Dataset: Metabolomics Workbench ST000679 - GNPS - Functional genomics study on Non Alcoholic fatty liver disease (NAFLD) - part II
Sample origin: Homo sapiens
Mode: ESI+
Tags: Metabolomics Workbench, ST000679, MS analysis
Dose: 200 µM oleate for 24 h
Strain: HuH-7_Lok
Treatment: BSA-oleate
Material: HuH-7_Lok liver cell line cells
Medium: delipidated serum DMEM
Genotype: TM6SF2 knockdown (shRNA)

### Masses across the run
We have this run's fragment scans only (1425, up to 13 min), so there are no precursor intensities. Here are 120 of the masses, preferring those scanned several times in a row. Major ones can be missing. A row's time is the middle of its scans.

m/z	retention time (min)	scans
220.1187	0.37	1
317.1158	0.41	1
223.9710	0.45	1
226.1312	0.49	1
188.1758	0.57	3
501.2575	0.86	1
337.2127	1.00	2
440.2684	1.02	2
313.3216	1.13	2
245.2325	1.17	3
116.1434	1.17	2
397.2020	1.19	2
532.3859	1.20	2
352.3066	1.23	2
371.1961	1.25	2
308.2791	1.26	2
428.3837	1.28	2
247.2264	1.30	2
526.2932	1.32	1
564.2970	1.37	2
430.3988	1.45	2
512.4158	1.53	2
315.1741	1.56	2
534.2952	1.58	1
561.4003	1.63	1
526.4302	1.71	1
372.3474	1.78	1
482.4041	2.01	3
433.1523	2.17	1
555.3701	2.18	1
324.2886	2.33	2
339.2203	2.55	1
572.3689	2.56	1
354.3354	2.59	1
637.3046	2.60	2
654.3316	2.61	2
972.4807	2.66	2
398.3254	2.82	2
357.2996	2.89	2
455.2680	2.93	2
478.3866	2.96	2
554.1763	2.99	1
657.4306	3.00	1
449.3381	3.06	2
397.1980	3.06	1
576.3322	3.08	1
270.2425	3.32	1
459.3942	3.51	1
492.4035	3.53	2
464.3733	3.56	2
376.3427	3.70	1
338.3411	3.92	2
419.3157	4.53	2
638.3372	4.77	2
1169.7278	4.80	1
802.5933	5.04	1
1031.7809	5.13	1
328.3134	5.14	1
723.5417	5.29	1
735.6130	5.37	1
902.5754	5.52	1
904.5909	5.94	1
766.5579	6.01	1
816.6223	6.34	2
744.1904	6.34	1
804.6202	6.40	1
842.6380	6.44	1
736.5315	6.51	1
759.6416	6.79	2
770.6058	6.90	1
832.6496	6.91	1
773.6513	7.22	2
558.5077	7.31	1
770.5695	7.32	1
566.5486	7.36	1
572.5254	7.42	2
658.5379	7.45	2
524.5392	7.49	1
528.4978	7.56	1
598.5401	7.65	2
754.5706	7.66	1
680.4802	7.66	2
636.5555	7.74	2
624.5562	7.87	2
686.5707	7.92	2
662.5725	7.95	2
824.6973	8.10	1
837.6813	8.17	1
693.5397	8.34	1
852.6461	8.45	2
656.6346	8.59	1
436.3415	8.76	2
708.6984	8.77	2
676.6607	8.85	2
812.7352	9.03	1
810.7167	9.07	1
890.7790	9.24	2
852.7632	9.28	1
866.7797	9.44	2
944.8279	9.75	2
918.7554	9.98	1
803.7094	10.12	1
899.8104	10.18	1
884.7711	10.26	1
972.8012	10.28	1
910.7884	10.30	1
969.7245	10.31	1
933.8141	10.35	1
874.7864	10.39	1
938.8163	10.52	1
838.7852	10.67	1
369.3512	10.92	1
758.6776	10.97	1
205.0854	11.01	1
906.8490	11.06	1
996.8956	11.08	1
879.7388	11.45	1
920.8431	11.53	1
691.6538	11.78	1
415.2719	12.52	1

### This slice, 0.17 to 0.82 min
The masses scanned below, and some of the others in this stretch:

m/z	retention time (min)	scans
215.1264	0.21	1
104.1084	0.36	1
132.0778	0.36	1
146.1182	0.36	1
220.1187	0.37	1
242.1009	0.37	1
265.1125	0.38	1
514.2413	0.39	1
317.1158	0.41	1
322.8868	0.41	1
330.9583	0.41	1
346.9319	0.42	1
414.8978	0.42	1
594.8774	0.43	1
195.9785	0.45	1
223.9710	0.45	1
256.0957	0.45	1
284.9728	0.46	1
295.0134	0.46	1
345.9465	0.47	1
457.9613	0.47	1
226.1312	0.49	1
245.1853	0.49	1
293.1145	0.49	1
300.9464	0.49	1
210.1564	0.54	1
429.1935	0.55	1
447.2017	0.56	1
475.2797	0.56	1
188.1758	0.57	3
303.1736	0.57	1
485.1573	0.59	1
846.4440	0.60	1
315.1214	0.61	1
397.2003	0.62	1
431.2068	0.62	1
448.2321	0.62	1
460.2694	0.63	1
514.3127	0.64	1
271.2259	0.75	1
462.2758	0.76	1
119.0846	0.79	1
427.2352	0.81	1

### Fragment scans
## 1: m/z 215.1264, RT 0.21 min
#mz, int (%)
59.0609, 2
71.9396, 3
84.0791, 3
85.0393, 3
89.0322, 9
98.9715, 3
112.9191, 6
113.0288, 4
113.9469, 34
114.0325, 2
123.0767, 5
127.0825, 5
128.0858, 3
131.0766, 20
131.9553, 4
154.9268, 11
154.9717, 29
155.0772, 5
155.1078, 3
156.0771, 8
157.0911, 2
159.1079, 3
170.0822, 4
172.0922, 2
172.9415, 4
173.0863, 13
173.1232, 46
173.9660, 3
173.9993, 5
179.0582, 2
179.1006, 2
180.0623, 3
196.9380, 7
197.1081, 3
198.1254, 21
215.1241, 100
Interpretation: Fragments with one fitting formula: 59.0609 C2H7N2+.

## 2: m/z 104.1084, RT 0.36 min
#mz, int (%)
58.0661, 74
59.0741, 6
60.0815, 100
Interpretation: Neutral losses: C2H6O to 58.0661. Fragments with one fitting formula: 60.0815 C3H10N+.

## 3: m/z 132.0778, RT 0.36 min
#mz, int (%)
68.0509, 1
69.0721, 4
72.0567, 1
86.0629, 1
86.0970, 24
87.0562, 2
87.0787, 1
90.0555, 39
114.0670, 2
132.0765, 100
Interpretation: [M+H]+ of C4H9N3O2, probably Creatine, CN(CC(=O)O)C(=N)N. (p = 0.88).
Candidates for C4H9N3O2 [M+H]+, with the chance of each: Creatine, CN(CC(=O)O)C(=N)N 88%; something else 12%
Fragment ions: 132.0765: C4H10N3O2+ precursor; 114.0670: C4H8N3O+ (loss of H2O); 90.0555: C3H8NO2+ (loss of CH2N2); 87.0562: C3H7N2O+ (loss of CH3NO)

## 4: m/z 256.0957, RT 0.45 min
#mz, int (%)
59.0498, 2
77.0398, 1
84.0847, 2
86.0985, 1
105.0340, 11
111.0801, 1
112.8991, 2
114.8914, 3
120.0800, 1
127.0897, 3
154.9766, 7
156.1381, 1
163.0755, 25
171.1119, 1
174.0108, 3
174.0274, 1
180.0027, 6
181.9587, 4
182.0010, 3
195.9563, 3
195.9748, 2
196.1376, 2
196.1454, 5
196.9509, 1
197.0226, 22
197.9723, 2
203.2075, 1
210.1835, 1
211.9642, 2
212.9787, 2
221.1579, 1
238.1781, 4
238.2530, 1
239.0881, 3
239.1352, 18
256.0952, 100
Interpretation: Neutral losses: C3H9N to 197.0226. Fragments with one fitting formula: 120.0800 C8H10N+, 59.0498 C3H7O+.

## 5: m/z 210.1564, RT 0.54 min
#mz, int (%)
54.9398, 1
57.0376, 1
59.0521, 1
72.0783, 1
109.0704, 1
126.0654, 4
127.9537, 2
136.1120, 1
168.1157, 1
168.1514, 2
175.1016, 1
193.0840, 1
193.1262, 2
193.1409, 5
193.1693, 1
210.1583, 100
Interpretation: Ion formula probably C9H21N3NaO+. This ion alone may not settle the call.

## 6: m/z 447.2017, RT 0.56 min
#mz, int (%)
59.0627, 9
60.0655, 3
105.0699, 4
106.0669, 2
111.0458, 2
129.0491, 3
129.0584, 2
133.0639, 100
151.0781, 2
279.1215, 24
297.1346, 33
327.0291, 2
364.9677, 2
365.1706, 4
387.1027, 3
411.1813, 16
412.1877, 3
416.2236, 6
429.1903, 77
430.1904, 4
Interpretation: C24H31O8+; most likely C24H30O8 as [M+H]+. No structure assigned. (p = 0.90).
Fragment ions: 429.1903: C24H29O7+ (loss of H2O); 411.1813: C24H27O6+ (loss of 2 H2O); 297.1346: C15H21O6+ (loss of C9H10O2); 279.1215: C15H19O5+ (loss of C9H12O3); 133.0639: C9H9O+; 105.0699: C8H9+

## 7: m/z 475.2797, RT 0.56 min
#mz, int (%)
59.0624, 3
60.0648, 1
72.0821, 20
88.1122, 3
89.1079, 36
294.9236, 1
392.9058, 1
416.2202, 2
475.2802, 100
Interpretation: Fragments with one fitting formula: 89.1079 C4H13N2+, 88.1122 C5H14N+.

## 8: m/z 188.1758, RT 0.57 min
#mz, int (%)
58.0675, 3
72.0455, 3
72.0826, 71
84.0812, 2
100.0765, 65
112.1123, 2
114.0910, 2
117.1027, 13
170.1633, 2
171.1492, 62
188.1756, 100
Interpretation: Neutral formula C9H21N3O ([M+H]+); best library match N1-Acetylspermidine, SMILES CC(=O)NCCCNCCCCN. Class: Organic acids and derivatives / Carboximidic acids and derivatives.
Fragment ions: 188.1756: C9H22N3O+ precursor; 171.1492: C9H19N2O+ (loss of NH3); 117.1027: C5H13N2O+ (loss of C4H9N); 114.0910: C6H12NO+ (loss of C3H10N2); 112.1123: C7H14N+ (loss of C2H8N2O); 100.0765: C5H10NO+ (loss of C4H12N2); 84.0812: C5H10N+ (loss of C4H12N2O)

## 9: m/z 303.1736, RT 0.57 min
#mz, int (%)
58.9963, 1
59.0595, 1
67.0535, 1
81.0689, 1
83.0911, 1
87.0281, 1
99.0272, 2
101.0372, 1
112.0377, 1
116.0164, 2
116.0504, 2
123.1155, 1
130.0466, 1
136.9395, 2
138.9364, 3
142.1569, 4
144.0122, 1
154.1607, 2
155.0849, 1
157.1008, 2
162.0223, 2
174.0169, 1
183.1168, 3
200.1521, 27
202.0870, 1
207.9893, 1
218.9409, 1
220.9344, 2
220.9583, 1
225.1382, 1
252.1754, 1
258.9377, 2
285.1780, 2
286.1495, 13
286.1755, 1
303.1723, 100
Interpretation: Fragments with one fitting formula: 157.1008 C12H13+.

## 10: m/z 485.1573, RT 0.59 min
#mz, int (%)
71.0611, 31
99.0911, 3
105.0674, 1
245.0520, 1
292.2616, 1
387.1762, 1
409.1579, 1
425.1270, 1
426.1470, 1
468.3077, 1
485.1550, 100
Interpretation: Elutes with scan 6, and the two masses fit one molecule, C24H30O8, as [M+H]+ there and [M+K]+ here. That would make the ion C24H30KO8+.

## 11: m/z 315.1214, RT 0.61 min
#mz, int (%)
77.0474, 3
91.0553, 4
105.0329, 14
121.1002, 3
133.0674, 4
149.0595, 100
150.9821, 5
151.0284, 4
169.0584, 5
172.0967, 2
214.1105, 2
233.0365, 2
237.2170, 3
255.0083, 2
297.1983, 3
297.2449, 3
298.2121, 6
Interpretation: Tentatively Diethylene glycol dibenzoate, O=C(OCCOCCOC(=O)c1ccccc1)c1ccccc1 (C18H18O5, [M+H]+). This scan alone may not settle the call. (p = 0.51).
Candidates for C18H18O5 [M+H]+, with the chance of each: Diethylene glycol dibenzoate, O=C(OCCOCCOC(=O)c1ccccc1)c1ccccc1 51%; something else 49%
Fragment ions: 149.0595: C9H9O2+ (loss of C9H10O3); 105.0329: C7H5O+

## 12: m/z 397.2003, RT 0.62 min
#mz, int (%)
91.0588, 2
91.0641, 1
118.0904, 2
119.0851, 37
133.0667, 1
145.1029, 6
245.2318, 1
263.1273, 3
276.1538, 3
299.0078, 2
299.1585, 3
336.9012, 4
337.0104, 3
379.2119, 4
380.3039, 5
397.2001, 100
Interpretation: Ion formula probably C24H29O5+. (p = 0.77).
Fragment ions: 397.2001: C24H29O5+ precursor; 263.1273: C15H19O4+ (loss of C9H10O); 119.0851: C9H11+

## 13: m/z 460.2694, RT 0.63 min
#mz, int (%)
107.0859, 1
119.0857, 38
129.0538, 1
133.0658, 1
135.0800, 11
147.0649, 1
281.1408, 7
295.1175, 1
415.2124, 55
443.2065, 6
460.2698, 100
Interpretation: Ion formula probably C26H38NO6+. (p = 0.59).
Fragment ions: 460.2698: C26H38NO6+ precursor; 415.2124: C24H31O6+ (loss of C2H7N); 281.1408: C18H19NO2+•; 135.0800: C9H11O+; 119.0857: C9H11+

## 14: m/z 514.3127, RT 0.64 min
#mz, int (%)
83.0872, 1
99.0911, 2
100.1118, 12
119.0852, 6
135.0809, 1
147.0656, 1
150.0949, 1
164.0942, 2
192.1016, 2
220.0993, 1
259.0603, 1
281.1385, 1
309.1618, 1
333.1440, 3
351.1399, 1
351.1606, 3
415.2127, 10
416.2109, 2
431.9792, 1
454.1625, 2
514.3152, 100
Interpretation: Fragments with one fitting formula: 135.0809 C9H11O+, 119.0852 C9H11+, 100.1118 C6H14N+, 99.0911 C5H11N2+.

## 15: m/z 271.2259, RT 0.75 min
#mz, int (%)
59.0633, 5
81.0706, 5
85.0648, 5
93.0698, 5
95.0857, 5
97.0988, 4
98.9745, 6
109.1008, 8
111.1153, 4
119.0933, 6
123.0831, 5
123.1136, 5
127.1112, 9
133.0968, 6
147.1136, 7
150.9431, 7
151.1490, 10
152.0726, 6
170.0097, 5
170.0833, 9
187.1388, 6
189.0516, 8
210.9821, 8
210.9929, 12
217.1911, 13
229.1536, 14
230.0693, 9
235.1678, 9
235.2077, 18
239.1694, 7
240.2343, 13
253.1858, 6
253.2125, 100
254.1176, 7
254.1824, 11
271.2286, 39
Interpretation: Ion formula probably C16H31O3+.

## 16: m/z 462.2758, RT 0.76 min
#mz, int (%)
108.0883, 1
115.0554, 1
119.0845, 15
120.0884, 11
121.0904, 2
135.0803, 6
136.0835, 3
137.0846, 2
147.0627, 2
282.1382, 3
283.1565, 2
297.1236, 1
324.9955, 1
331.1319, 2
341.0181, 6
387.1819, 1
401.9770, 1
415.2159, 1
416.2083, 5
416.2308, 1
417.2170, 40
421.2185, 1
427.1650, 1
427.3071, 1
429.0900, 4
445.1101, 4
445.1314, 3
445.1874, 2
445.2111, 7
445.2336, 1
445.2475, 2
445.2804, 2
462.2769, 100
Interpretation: Neutral losses: C2H7N to 417.2170. Fragments with one fitting formula: 119.0845 C9H11+.

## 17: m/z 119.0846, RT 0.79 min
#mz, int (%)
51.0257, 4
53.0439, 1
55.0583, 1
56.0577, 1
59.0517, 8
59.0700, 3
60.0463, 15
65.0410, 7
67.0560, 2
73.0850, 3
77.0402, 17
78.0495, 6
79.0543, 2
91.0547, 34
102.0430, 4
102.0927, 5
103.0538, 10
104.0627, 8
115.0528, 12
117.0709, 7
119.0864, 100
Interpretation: Fragments with one fitting formula: 103.0538 C8H7+, 91.0547 C7H7+. Commonly read as 91.0547 (benzyl or tropylium), though other structures fit.

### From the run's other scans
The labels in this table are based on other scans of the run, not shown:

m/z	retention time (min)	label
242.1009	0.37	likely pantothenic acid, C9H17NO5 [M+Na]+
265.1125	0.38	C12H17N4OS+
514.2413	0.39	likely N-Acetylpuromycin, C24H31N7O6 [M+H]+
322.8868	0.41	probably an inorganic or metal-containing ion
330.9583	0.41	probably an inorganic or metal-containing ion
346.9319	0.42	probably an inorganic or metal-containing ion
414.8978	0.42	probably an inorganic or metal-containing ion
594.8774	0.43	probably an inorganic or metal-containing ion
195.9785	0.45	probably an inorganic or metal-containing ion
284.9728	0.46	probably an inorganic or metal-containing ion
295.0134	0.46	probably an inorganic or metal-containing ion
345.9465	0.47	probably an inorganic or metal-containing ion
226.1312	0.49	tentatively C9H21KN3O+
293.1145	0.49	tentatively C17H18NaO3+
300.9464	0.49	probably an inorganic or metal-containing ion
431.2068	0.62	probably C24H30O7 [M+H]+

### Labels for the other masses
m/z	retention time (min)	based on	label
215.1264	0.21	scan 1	no label
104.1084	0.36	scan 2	no label
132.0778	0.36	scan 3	likely Creatine, C4H9N3O2 [M+H]+
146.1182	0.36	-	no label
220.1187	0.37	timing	probably [M+H]+ of the molecule that gives 242.1009 (likely pantothenic acid)
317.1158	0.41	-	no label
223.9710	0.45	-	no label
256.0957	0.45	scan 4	no label
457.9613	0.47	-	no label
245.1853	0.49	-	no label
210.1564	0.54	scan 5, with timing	probably [M+Na]+ of the molecule that gives 188.1758 (putatively N1-Acetylspermidine)
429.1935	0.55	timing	probably [M+H-H2O]+ of the molecule that gives 447.2017 (C24H30O8)
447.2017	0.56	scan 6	probably C24H30O8 [M+H]+
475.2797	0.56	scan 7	no label
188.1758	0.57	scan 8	putatively N1-Acetylspermidine, C9H21N3O [M+H]+
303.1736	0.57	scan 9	no label
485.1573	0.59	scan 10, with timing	probably [M+K]+ of the molecule that gives 447.2017 (C24H30O8)
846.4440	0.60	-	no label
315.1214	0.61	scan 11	tentatively Diethylene glycol dibenzoate, C18H18O5 [M+H]+, usually a lab contaminant
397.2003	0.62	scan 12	tentatively C24H29O5+
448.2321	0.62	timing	probably [M+NH4]+ of the molecule that gives 431.2068 (C24H30O7)
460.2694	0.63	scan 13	tentatively C26H38NO6+
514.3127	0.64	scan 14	no label
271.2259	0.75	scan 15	tentatively C16H31O3+
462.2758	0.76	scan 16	no label
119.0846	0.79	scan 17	no label
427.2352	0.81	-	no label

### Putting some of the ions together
- At 0.37 min, 2 masses probably come from one molecule, likely pantothenic acid (C9H17NO5): 242.1009 [M+Na]+ and 220.1187 [M+H]+.
- At 0.56 min, 3 masses probably come from one molecule, C24H30O8: 447.2017 [M+H]+, 485.1573 [M+K]+ and 429.1935 [M+H-H2O]+.
- At 0.57 min, 2 masses probably come from one molecule, putatively N1-Acetylspermidine (C9H21N3O): 188.1758 [M+H]+ and 210.1564 [M+Na]+.
- At 0.62 min, 2 masses probably come from one molecule, C24H30O7: 431.2068 [M+H]+ and 448.2321 [M+NH4]+.